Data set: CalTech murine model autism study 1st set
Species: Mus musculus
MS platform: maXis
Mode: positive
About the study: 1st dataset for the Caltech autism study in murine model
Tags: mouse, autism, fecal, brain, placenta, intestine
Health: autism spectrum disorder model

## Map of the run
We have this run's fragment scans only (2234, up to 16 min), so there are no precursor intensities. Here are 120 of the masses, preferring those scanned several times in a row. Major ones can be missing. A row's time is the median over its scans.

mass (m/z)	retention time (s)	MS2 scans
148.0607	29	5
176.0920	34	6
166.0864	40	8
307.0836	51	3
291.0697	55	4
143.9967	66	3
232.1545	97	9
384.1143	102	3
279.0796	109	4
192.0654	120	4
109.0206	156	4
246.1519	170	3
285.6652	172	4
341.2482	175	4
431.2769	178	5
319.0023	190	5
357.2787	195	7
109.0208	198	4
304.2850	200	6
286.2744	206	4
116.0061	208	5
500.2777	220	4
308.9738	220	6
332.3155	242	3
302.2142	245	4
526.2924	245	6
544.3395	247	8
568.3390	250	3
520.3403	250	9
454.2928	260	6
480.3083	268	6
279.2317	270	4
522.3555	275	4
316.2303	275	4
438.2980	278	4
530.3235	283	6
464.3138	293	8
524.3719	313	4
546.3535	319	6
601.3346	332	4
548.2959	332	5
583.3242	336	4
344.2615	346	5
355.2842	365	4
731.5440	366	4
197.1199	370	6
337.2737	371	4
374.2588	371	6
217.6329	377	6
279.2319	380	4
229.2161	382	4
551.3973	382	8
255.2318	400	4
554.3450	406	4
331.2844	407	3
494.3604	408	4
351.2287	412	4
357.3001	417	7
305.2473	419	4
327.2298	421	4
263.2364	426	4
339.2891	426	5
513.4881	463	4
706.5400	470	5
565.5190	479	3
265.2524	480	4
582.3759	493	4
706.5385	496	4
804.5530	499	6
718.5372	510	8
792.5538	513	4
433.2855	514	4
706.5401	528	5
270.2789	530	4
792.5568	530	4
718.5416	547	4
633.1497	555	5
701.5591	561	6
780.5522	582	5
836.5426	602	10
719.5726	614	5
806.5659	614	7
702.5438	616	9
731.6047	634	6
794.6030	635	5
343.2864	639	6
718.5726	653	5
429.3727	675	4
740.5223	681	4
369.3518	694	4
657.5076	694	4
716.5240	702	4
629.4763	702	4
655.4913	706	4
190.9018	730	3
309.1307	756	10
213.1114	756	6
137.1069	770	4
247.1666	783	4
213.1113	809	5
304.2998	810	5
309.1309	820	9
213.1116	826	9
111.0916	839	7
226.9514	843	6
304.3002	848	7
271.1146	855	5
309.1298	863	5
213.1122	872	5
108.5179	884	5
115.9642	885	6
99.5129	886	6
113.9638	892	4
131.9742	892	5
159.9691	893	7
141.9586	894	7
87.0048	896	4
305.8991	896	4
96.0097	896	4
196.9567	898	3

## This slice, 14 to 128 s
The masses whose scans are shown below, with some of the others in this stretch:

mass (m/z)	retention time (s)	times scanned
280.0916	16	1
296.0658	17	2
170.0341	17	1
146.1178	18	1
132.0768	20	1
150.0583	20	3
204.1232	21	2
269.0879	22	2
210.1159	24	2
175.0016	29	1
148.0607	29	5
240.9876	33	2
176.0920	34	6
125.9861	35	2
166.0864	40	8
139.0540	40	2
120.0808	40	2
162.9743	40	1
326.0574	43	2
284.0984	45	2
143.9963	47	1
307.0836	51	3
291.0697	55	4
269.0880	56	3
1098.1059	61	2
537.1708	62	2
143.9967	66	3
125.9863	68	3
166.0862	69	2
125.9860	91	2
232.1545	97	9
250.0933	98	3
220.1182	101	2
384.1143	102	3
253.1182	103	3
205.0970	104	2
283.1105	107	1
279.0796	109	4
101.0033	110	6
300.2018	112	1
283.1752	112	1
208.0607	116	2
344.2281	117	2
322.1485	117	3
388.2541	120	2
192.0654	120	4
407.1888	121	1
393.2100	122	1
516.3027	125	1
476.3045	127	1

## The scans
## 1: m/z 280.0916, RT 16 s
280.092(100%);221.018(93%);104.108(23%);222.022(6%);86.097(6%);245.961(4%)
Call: Best structure, with high confidence: Glycero-3-phosphocholine, C[N+](C)(C)CCOP(=O)([O-])OCC(O)CO (C8H20NO6P, [M+Na]+). Confidence 0.91.
Ranked candidates for C8H20NO6P [M+Na]+:
- 0.91 Glycero-3-phosphocholine, C[N+](C)(C)CCOP(=O)([O-])OCC(O)CO
- 0.09 not listed
Fragment ions:
- 86.097 = C5H12N+
- 104.108 = C5H14NO+ choline
- 221.018 = C5H11NaO6P+ (piece *CCOP(=O)([O-])OCC(O)CO)
- 280.092 = precursor

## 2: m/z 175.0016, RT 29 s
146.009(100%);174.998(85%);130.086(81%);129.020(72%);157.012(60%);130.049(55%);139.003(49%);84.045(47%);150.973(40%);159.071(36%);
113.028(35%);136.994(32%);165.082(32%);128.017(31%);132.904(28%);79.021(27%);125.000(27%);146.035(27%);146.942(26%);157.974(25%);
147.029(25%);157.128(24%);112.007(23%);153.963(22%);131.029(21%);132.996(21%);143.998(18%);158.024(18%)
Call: No confident formula. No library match.

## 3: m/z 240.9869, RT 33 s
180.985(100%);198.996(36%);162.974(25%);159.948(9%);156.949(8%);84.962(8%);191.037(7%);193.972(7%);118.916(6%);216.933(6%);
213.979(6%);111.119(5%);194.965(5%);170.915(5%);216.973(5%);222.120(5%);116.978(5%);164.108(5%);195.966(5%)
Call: Composition C7H7FN2NaOS2+; not identified further. Confidence 0.92.
Fragment ions:
- 116.978 = C2H3FNaOS+
- 180.985 = C5H3FN2NaOS+ (loss of C2H4S)
- 193.972 = C6H5NNaOS2+ (loss of CH2FN)
- 195.966 = C6H4FNNaS2+ (loss of CH3NO)

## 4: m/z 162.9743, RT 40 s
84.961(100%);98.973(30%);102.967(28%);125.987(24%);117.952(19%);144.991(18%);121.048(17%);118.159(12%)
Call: Likely inorganic or metal-containing ion. Confidence 0.65.

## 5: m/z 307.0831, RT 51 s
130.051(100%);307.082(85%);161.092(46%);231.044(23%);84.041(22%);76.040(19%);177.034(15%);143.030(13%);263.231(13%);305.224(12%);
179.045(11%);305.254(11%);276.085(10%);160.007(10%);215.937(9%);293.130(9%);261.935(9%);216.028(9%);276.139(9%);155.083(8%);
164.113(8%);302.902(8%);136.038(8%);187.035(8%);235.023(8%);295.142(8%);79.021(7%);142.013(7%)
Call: Fragments with one fitting formula: 76.040 C2H6NO2+. No confident formula. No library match.

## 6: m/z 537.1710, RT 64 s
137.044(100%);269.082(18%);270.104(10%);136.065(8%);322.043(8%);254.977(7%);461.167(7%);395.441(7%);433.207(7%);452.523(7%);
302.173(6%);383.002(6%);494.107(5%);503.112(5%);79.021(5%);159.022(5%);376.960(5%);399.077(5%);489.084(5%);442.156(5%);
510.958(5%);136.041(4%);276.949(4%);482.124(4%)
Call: Tentative composition C20H25N8O10+. Another ion of the same compound would help confirm this. Confidence 0.54.
Fragment ions:
- 137.044 = C4H9O5+
- 302.173 = C14H20N7O+
- 322.043 = C11H8N5O7+
- 442.156 = C17H24N5O9+ (loss of C3HN3O)

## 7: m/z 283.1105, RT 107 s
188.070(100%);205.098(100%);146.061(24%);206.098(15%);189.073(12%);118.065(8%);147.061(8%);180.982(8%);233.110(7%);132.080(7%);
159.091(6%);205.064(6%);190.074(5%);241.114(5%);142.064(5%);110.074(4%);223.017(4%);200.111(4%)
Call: Fragments with one fitting formula: 132.080 C9H10N+, 118.065 C8H8N+. Ranked ion formulas (unconfirmed): C13H19N2O3S+, score 0.43. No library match.

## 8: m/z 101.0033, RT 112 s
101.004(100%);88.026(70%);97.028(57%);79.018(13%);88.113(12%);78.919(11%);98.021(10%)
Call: No confident formula. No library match.

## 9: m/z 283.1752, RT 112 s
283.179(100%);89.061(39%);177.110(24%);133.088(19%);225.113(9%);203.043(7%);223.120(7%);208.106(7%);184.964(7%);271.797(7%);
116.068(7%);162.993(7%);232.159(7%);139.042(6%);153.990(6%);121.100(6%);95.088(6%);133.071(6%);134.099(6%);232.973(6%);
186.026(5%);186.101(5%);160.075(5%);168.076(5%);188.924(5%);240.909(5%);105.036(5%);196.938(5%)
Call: Fragments with one fitting formula: 168.076 C7H10N3O2+, 89.061 C4H9O2+. No confident formula. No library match.

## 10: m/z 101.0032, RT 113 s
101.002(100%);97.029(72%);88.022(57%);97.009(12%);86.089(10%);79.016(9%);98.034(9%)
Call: Tentative composition C2H6NaOS+. May be an in-source fragment. Much of the strong signal is not assigned to this ion.

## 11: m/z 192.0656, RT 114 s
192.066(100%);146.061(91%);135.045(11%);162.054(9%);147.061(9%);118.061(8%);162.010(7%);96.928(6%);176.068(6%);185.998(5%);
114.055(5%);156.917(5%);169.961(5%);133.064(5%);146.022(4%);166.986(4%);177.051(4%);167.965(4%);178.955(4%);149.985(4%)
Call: Likely formula C10H9NO3 ([M+H]+, ion C10H10NO3+). Confidence 0.85.
Fragment ions:
- 135.045 = C8H7O2+ (loss of C2H3NO)
- 146.061 = C9H8NO+ (loss of CH2O2)
- 192.066 = precursor

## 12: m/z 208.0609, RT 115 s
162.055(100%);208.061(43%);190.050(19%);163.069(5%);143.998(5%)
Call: Tentative composition C10H10NO4+. The call may need more than this one scan. Confidence 0.67.
Fragment ions:
- 162.055 = C9H8NO2+ (loss of CH2O2)
- 190.050 = C10H8NO3+ (loss of H2O)
- 208.061 = precursor

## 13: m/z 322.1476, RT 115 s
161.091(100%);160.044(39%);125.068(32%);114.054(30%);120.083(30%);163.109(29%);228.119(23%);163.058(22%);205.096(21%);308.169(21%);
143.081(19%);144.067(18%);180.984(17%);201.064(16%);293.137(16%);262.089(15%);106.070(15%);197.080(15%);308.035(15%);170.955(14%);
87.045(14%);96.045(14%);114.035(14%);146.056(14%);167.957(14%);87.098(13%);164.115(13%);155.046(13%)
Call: Fragments with one fitting formula: 144.067 C6H10NO3+, 96.045 C5H6NO+, 87.045 C4H7O2+. No confident formula. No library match.

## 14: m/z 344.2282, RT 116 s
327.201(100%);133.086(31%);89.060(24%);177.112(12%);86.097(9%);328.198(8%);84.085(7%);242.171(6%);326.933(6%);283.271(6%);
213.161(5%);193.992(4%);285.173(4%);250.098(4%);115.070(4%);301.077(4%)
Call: [M+NH4]+ of C14H30O8; best candidate, uncertain: heptaethylene glycol, OCCOCCOCCOCCOCCOCCOCCO. Confidence 0.56.
Ranked candidates for C14H30O8 [M+NH4]+:
- 0.56 heptaethylene glycol, OCCOCCOCCOCCOCCOCCOCCO
- 0.44 not listed
Fragment ions:
- 89.060 = C4H9O2+
- 133.086 = C6H13O3+
- 177.112 = C8H17O4+
- 327.201 = C14H31O8+ (loss of NH3)
- 328.198 = C13H30NO8+ (loss of CH4)

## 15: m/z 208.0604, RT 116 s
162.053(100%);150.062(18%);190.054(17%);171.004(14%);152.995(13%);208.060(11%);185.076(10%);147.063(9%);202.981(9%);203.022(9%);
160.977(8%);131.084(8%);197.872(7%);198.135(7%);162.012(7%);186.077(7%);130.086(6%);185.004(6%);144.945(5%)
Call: Composition C10H10NO4+; not identified further. A better scan would help confirm this.

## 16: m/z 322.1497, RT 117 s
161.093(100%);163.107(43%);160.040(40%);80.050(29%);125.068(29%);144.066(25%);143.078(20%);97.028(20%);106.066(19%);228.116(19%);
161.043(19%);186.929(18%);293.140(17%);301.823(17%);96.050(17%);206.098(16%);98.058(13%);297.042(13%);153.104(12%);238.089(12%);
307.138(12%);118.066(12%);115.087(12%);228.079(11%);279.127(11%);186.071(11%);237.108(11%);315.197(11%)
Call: Fragments with one fitting formula: 163.107 C6H15N2O3+, 144.066 C6H10NO3+, 118.066 C8H8N+, 115.087 C5H11N2O+, 80.050 C5H6N+. No confident formula. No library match.

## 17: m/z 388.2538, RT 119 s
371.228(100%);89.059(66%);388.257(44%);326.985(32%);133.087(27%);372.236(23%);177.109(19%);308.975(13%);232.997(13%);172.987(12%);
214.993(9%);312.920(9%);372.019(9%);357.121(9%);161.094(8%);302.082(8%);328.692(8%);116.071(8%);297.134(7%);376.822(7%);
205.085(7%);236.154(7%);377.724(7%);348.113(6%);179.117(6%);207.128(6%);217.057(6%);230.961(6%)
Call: [M+NH4]+ of C16H34O9, probably Octaethylene glycol, OCCOCCOCCOCCOCCOCCOCCOCCO. Confidence 0.82.
Ranked candidates for C16H34O9 [M+NH4]+:
- 0.82 Octaethylene glycol, OCCOCCOCCOCCOCCOCCOCCOCCO
- 0.18 not listed
Fragment ions:
- 89.059 = C4H9O2+ (piece *CCOCCO)
- 133.087 = C6H13O3+ (piece *CCOCCOCCO)
- 205.085 = C12H13O3+
- 217.057 = C5H13O9+
- 371.228 = C16H35O9+ (loss of NH3)
- 388.257 = precursor

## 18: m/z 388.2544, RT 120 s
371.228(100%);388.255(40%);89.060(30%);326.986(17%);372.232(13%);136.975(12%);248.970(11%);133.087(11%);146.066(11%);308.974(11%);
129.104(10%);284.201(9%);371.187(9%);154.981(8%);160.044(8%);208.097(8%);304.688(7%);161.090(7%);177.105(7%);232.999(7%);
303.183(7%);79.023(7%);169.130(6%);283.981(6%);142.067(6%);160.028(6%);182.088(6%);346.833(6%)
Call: Tentative composition C16H38NO9+. The call may need more than this one scan. Confidence 0.53.
Ranked candidates for C16H34O9 [M+NH4]+:
- 0.24 Octaethylene glycol, OCCOCCOCCOCCOCCOCCOCCOCCO
- 0.76 not listed
Fragment ions:
- 89.060 = C4H9O2+
- 133.087 = C6H13O3+
- 208.097 = C11H14NO3+
- 371.228 = C16H35O9+ (loss of NH3)
- 388.255 = precursor

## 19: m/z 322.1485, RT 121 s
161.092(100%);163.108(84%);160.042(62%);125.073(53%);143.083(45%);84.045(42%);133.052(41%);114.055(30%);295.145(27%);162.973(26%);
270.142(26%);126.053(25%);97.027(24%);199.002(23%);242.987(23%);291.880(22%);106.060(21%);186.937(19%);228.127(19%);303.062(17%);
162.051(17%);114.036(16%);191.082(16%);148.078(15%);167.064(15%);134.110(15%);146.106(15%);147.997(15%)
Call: Fragments with one fitting formula: 163.108 C6H15N2O3+, 161.092 C6H13N2O3+, 114.055 C5H8NO2+, 84.045 C4H6NO+. No confident formula. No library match.

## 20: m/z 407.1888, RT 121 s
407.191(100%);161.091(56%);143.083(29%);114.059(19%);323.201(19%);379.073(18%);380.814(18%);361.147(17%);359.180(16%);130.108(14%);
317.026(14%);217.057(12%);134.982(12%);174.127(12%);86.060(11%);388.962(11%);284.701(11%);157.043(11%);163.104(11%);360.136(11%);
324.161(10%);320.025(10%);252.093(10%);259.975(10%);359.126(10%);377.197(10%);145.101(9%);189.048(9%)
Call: Mass differences fit C2H6O to 361.147. Fragments with one fitting formula: 145.101 C11H13+, 86.060 C4H8NO+. No confident formula. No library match.

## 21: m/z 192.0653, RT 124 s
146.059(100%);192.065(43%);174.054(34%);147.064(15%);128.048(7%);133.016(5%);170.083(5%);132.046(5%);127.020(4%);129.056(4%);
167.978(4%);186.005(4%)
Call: Likely formula C10H9NO3 ([M+H]+, ion C10H10NO3+). A better scan would help confirm this. Confidence 0.87.
Fragment ions:
- 146.059 = C9H8NO+ (loss of CH2O2)
- 192.065 = precursor

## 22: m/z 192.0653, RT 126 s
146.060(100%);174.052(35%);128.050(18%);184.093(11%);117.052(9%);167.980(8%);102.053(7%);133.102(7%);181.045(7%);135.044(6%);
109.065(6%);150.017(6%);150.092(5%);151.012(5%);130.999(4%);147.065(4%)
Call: Likely formula C10H9NO3 ([M+H]+, ion C10H10NO3+). A better scan would help confirm this. Confidence 0.87.
Fragment ions:
- 109.065 = C7H9O+ (loss of C3HNO2)
- 128.050 = C9H6N+ (loss of CH2O2 + H2O)
- 135.044 = C8H7O2+ (loss of C2H3NO)
- 146.060 = C9H8NO+ (loss of CH2O2)

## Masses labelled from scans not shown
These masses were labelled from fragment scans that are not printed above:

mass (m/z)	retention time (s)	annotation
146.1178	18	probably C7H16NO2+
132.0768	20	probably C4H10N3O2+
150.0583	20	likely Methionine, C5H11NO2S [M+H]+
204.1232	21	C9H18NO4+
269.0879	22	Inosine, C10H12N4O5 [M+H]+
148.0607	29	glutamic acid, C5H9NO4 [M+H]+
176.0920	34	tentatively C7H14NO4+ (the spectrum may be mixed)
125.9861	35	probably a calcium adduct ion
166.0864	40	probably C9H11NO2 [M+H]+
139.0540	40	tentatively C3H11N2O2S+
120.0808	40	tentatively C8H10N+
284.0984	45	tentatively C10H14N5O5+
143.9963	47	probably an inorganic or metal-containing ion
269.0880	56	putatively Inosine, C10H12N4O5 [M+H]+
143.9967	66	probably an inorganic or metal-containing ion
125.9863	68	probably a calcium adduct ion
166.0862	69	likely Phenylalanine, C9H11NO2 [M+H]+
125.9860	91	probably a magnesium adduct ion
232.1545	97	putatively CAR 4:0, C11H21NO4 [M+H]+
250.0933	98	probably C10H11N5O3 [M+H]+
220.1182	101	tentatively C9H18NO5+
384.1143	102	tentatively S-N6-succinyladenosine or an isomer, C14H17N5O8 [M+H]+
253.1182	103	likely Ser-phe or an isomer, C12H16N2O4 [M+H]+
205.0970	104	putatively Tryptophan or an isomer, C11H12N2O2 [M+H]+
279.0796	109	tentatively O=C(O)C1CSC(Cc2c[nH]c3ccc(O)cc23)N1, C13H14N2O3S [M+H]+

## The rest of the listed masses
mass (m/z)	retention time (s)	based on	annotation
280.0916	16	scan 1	Glycero-3-phosphocholine, C8H20NO6P [M+Na]+
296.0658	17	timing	probably [M+K]+ of the molecule that gives 280.0916 (Glycero-3-phosphocholine)
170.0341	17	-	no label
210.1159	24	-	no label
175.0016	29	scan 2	no label
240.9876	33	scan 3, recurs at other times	C7H7FN2NaOS2+ (perhaps background, or a peak's tail)
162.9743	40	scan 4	probably an inorganic or metal-containing ion
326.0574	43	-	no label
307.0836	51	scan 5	no label
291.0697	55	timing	probably [M+Na]+ of the molecule that gives 269.0880 (putatively Inosine)
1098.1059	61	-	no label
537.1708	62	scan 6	tentatively C20H25N8O10+
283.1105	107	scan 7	no label
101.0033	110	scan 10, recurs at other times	tentatively C2H6NaOS+ (the spectrum may be mixed) (perhaps background, or a peak's tail)
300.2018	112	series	probably a PEG-type polymer or detergent, one of a series 44.026 Da apart in neutral mass
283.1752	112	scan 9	no label
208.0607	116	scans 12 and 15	tentatively C10H10NO4+
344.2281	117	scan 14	tentatively heptaethylene glycol, C14H30O8 [M+NH4]+, usually a lab contaminant
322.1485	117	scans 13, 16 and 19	no label
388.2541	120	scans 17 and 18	likely Octaethylene glycol, C16H34O9 [M+NH4]+, usually a lab contaminant
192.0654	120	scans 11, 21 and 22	probably C10H9NO3 [M+H]+
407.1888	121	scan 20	no label
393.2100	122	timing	probably [M+Na]+ of the molecule that gives 388.2541 (likely Octaethylene glycol), usually a lab contaminant
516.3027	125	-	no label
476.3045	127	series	probably a PEG-type polymer or detergent, one of a series 44.026 Da apart in neutral mass

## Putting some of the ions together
- At 16 s, 2 masses probably come from one molecule, Glycero-3-phosphocholine (C8H20NO6P): 280.0916 [M+Na]+ and 296.0658 [M+K]+.
- At 56 s, 2 masses probably come from one molecule, putatively Inosine (C10H12N4O5): 269.0880 [M+H]+ and 291.0697 [M+Na]+.
- At 120 s, 2 masses probably come from one molecule, likely Octaethylene glycol (C16H34O9), usually a lab contaminant: 388.2541 [M+NH4]+ and 393.2100 [M+Na]+.